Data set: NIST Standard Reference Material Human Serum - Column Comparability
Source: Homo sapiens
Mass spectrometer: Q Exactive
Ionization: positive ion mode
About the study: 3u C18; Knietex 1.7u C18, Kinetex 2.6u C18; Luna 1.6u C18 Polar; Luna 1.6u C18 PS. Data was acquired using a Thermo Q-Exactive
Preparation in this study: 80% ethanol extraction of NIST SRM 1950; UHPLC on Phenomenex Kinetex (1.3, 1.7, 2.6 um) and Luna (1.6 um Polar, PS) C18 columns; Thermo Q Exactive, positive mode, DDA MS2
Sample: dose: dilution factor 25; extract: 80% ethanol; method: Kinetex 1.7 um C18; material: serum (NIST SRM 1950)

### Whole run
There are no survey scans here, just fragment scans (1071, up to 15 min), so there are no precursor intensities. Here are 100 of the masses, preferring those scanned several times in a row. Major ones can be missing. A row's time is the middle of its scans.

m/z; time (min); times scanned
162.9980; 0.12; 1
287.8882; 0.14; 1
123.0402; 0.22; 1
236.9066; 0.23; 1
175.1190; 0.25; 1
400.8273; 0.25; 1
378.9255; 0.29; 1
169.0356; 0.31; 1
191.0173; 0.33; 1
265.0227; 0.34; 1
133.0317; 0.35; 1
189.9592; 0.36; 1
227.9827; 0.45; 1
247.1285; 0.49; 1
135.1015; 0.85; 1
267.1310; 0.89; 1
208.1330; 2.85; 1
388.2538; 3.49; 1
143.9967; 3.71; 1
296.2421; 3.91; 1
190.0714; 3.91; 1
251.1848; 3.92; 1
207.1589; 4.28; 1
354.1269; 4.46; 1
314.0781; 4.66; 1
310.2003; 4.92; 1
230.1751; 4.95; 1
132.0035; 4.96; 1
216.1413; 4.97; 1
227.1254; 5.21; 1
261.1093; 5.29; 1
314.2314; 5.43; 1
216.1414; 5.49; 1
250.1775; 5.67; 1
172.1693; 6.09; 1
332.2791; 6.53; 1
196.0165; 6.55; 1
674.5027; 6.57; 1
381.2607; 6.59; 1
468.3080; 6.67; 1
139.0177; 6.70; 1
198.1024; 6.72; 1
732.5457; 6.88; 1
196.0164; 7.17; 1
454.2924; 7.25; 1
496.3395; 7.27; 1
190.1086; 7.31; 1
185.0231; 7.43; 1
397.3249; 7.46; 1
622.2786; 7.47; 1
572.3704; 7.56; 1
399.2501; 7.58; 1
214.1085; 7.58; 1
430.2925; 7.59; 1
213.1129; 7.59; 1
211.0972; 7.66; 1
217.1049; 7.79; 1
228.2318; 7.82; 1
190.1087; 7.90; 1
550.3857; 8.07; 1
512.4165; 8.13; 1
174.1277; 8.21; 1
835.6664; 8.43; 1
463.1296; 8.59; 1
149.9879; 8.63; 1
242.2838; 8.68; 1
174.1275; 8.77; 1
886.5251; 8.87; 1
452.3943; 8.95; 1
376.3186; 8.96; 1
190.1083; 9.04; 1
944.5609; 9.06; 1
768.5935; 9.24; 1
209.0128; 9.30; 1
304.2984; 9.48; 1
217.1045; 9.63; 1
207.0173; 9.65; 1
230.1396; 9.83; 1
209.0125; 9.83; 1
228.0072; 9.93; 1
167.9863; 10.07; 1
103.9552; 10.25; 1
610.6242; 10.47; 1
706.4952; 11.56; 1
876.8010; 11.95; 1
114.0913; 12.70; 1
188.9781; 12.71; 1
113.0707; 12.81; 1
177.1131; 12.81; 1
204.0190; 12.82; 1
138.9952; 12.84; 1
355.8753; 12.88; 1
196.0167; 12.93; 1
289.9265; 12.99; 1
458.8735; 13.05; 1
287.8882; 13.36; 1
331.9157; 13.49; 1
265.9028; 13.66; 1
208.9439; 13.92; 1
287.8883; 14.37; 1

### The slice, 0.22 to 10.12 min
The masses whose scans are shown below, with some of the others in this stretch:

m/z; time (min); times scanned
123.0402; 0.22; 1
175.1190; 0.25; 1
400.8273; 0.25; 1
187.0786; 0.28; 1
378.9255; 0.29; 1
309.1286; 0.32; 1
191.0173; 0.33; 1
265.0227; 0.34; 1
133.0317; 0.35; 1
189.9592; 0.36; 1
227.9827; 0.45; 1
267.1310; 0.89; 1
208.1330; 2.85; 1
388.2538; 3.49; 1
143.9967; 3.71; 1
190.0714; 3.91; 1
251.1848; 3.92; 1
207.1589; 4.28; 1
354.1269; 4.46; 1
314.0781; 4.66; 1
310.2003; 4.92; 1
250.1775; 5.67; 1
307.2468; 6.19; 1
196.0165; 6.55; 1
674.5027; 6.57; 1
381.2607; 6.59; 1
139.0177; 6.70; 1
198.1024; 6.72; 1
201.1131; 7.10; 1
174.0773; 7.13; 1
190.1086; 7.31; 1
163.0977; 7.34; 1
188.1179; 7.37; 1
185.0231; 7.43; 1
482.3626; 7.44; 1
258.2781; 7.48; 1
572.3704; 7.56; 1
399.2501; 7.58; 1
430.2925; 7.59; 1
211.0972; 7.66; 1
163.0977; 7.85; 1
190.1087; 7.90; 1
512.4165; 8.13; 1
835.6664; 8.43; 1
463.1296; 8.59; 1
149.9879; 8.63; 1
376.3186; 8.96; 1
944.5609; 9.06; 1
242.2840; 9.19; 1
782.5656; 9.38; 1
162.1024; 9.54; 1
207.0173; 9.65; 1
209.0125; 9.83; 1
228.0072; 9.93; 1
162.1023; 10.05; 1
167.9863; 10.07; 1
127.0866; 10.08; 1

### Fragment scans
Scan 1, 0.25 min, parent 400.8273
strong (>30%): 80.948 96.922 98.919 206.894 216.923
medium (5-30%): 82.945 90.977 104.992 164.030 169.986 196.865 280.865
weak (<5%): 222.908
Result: Likely inorganic or metal-containing ion.

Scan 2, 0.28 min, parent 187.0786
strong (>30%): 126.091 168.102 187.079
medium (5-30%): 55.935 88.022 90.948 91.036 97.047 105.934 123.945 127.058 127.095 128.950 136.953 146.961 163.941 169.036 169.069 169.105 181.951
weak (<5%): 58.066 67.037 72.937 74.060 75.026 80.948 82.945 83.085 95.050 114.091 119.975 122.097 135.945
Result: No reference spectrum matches. No confident formula. Mass differences fit H2O to 169.069, C2H4O2 to 127.058.

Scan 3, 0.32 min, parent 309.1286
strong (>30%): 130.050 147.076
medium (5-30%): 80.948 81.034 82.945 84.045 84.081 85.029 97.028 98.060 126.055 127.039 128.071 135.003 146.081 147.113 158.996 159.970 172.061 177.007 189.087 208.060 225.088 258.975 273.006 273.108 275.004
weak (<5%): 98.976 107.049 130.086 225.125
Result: Best ion formula, uncertain: C11H21N2O8+.
Annotated peaks:
- m/z 81.034 C5H5O+
- m/z 84.045 C4H6NO+
- m/z 84.081 C5H10N+
- m/z 85.029 C4H5O2+
- m/z 97.028 C5H5O2+
- m/z 98.060 C5H8NO+
- m/z 107.049 C7H7O+
- m/z 126.055 C6H8NO2+ (loss of C5H13NO6)
- m/z 127.039 C6H7O3+ (loss of C5H14N2O5)
- m/z 128.071 C6H10NO2+ (loss of C5H11NO6)
- m/z 130.050 C5H8NO3+ (loss of C6H13NO5)
- m/z 130.086 C6H12NO2+ (loss of C5H9NO6)
- m/z 135.003 C2H3N2O5+ (loss of C9H18O3)
- m/z 146.081 C6H12NO3+ (loss of C5H9NO5)
- m/z 147.076 C5H11N2O3+ (loss of C6H10O5)
- m/z 147.113 C6H15N2O2+ (loss of C5H6O6)
- m/z 172.061 C7H10NO4+ (loss of C4H11NO4)
- m/z 189.087 C7H13N2O4+ (loss of C4H8O4)
- m/z 208.060 C10H10NO4+
- m/z 225.088 C10H13N2O4+
- m/z 273.108 C11H17N2O6+ (loss of 2 H2O)

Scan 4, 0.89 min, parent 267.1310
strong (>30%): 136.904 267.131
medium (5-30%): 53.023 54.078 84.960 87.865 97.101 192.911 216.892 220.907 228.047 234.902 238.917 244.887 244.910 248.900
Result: Best ion formula, uncertain: C11H20N2NaO4+. The call may need more than this one scan. Some main peaks are unassigned, so the spectrum may be mixed.

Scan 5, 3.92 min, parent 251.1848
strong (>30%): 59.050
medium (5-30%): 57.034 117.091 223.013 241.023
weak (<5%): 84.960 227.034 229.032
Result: [M+H]+ of C12H26O5; best candidate, uncertain: Tetrapropylene glycol, CC(O)COC(C)COC(C)COC(C)CO. Likely class: Organooxygen compounds.
Structure candidates for C12H26O5 [M+H]+, most likely first:
- 0.61 Tetrapropylene glycol, CC(O)COC(C)COC(C)COC(C)CO
- 0.05 CC(O)COC(C)COCC(C)OCC(C)O
- 0.34 something else
Annotated peaks:
- m/z 57.034 C3H5O+
- m/z 59.050 C3H7O+ (loss of C9H20O4)
- m/z 117.091 C6H13O2+ (loss of C6H14O3)

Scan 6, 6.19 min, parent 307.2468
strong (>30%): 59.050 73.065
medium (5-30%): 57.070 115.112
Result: Likely formula C16H34O5 ([M+H]+, ion C16H35O5+).
Structure candidates for C16H34O5 [M+H]+, most likely first:
- 0.33 3-[3-[3-(3-butoxypropoxy)propoxy]propoxy]propan-1-ol, CCCCOCCCOCCCOCCCOCCCO
- 0.67 something else
Annotated peaks:
- m/z 57.070 C4H9+
- m/z 59.050 C3H7O+
- m/z 73.065 C4H9O+
- m/z 115.112 C7H15O+ (loss of C9H20O4)

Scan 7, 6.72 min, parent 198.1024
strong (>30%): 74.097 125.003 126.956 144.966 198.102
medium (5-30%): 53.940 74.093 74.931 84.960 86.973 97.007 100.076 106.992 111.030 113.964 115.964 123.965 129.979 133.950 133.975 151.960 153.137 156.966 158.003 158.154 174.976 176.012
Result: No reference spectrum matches. No confident formula.

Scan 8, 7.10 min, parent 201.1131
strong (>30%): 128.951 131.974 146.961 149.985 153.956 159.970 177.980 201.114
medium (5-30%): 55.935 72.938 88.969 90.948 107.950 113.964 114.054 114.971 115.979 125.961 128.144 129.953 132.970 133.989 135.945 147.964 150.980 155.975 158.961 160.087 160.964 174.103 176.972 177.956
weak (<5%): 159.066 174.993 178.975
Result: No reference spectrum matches. No confident formula.

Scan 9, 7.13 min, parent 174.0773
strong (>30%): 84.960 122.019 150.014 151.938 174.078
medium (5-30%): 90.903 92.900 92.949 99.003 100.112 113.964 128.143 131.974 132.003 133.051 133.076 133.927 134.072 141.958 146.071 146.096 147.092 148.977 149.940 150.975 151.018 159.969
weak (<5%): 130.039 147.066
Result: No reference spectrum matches. No confident formula.

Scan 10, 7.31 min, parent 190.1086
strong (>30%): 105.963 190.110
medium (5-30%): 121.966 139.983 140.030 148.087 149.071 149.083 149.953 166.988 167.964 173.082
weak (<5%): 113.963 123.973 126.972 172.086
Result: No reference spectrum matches. No confident formula.

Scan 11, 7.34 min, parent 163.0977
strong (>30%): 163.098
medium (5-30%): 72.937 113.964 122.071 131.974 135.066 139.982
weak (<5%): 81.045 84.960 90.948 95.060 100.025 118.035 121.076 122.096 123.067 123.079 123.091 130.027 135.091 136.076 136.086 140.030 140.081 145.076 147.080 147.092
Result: Best ion formula, uncertain: C8H11N4+. The call may need more than this one scan.

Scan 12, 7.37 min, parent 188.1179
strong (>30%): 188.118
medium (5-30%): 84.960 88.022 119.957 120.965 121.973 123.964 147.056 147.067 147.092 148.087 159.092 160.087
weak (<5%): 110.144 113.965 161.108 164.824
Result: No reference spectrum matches. No confident formula. Mass differences fit HCN to 161.108, C2H4 to 160.087.

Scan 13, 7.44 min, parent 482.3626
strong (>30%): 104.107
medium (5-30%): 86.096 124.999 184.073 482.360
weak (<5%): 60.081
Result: Probably LPC O-16:0, C24H52NO6P, as [M+H]+.
Annotated peaks:
- m/z 60.081 C3H10N+
- m/z 86.096 C5H12N+
- m/z 104.107 C5H14NO+
- m/z 124.999 C2H6O4P+
- m/z 184.073 C5H15NO4P+
- m/z 482.360 C24H53NO6P+ (precursor)

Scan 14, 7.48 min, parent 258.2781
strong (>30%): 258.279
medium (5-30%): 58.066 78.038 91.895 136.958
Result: Best ion formula, uncertain: C16H36NO+. A better scan would help confirm this.
Annotated peaks:
- m/z 58.066 C3H8N+
- m/z 258.279 C16H36NO+ (precursor)

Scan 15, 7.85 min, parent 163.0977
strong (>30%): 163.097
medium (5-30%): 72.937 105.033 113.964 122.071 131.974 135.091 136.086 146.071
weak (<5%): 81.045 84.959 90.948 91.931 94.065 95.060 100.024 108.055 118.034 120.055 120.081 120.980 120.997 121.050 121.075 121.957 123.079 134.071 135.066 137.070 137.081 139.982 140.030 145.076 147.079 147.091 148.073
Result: Best ion formula, uncertain: C8H11N4+.

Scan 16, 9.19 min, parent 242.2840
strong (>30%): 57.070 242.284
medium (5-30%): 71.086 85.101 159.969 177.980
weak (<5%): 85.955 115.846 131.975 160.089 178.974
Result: Ion formula C16H36N+; adduct and structure open. Likely class: Organonitrogen compounds.
Annotated peaks:
- m/z 57.070 C4H9+ (loss of C12H27N)
- m/z 71.086 C5H11+ (loss of C11H25N)
- m/z 85.101 C6H13+ (loss of C10H23N)
- m/z 242.284 C16H36N+ (precursor)

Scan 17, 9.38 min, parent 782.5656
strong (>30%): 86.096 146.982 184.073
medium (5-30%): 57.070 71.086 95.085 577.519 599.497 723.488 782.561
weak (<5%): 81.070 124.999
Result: Ion formula C42H82NNaO8P+; adduct and structure open. Likely class: Glycerophospholipids.
Annotated peaks:
- m/z 57.070 C4H9+
- m/z 71.086 C5H11+
- m/z 81.070 C6H9+
- m/z 86.096 C5H12N+
- m/z 95.085 C7H11+
- m/z 146.982 C2H5NaO4P+
- m/z 577.519 C37H69O4+
- m/z 782.561 C42H82NNaO8P+ (precursor)

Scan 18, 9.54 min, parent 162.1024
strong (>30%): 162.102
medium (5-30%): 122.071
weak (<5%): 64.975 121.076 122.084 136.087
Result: Ion formula C9H12N3+; adduct and structure open.
Structure candidates for C9H11N3 [M+H]+, most likely first:
- 0.21 3-[2-cyanoethyl(prop-2-ynyl)amino]propanenitrile, C#CCN(CCC#N)CCC#N
- 0.79 something else
Annotated peaks:
- m/z 121.076 C7H9N2+ (loss of C2H3N)
- m/z 122.071 C6H8N3+ (loss of C3H4)
- m/z 122.084 C7H10N2+•
- m/z 136.087 C7H10N3+ (loss of C2H2)
- m/z 162.102 C9H12N3+ (precursor)

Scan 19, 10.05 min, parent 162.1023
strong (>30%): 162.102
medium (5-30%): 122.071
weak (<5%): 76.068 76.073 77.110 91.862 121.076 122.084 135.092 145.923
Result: Ion formula C9H12N3+; adduct and structure open.
Annotated peaks:
- m/z 121.076 C7H9N2+ (loss of C2H3N)
- m/z 122.071 C6H8N3+ (loss of C3H4)
- m/z 122.084 C7H10N2+•
- m/z 135.092 C8H11N2+ (loss of HCN)
- m/z 162.102 C9H12N3+ (precursor)

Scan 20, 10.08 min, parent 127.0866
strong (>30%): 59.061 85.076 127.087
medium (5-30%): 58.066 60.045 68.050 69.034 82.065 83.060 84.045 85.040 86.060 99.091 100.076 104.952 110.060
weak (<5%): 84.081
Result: Ion formula C6H11N2O+; adduct and structure open.
Annotated peaks:
- m/z 58.066 C3H8N+ (loss of C3H3NO)
- m/z 59.061 C2H7N2+ (loss of C4H4O)
- m/z 60.045 C2H6NO+ (loss of C4H5N)
- m/z 68.050 C4H6N+ (loss of C2H5NO)
- m/z 69.034 C4H5O+ (loss of C2H6N2)
- m/z 82.065 C5H8N+ (loss of CH3NO)
- m/z 83.060 C4H7N2+ (loss of C2H4O)
- m/z 84.045 C4H6NO+ (loss of C2H5N)
- m/z 84.081 C5H10N+ (loss of HNCO)
- m/z 85.040 C3H5N2O+ (loss of C3H6)
- m/z 85.076 C4H9N2+ (loss of C2H2O)
- m/z 86.060 C4H8NO+ (loss of C2H3N)
- m/z 99.091 C5H11N2+ (loss of CO)
- m/z 100.076 C5H10NO+ (loss of HCN)
- m/z 110.060 C6H8NO+ (loss of NH3)
- m/z 127.087 C6H11N2O+ (precursor)

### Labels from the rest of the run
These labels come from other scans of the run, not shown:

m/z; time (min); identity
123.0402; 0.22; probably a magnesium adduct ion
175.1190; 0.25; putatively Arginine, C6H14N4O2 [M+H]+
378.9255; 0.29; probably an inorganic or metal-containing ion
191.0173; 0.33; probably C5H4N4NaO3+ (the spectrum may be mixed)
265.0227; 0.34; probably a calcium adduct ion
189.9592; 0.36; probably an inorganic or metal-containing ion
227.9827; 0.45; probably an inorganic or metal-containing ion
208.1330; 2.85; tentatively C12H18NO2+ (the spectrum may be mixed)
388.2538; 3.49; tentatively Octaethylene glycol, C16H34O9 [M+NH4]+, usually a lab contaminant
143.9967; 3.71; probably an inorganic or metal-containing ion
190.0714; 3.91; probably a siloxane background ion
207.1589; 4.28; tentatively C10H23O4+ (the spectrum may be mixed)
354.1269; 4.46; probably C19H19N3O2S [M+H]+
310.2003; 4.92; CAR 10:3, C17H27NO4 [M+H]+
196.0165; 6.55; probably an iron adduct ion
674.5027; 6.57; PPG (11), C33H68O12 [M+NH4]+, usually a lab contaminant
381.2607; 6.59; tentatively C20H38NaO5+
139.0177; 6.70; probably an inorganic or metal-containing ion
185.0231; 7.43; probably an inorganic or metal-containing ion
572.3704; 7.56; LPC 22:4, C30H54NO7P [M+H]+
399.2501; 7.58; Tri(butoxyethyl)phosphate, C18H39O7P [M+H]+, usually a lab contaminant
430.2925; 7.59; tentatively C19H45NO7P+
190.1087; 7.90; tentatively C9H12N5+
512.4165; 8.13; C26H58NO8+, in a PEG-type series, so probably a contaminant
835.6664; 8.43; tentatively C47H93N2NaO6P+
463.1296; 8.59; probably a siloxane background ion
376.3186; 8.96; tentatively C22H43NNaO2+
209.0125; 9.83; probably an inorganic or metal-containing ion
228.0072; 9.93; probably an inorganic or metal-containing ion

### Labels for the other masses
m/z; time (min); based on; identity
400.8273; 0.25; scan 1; probably an inorganic or metal-containing ion
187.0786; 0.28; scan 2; unknown
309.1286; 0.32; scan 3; tentatively C11H21N2O8+
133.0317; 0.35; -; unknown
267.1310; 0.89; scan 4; tentatively C11H20N2NaO4+ (the spectrum may be mixed)
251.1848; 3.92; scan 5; tentatively Tetrapropylene glycol, C12H26O5 [M+H]+, usually a lab contaminant
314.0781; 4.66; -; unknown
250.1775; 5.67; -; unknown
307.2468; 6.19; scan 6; probably C16H34O5 [M+H]+
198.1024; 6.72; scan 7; unknown
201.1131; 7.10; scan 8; unknown
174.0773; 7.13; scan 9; unknown
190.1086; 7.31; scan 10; unknown
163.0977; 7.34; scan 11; tentatively C8H11N4+
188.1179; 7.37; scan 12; unknown
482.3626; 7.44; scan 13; likely LPC O-16:0, C24H52NO6P [M+H]+
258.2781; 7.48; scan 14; tentatively C16H36NO+
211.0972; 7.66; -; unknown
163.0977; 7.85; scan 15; tentatively C8H11N4+
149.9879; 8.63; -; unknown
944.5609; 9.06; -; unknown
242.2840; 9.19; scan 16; C16H36N+
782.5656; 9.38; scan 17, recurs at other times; C42H82NNaO8P+ (perhaps background, or a peak's tail)
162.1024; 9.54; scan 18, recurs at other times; C9H12N3+ (perhaps background, or a peak's tail)
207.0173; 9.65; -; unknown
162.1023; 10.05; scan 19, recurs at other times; C9H12N3+ (perhaps background, or a peak's tail)
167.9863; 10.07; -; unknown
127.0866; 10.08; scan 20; C6H11N2O+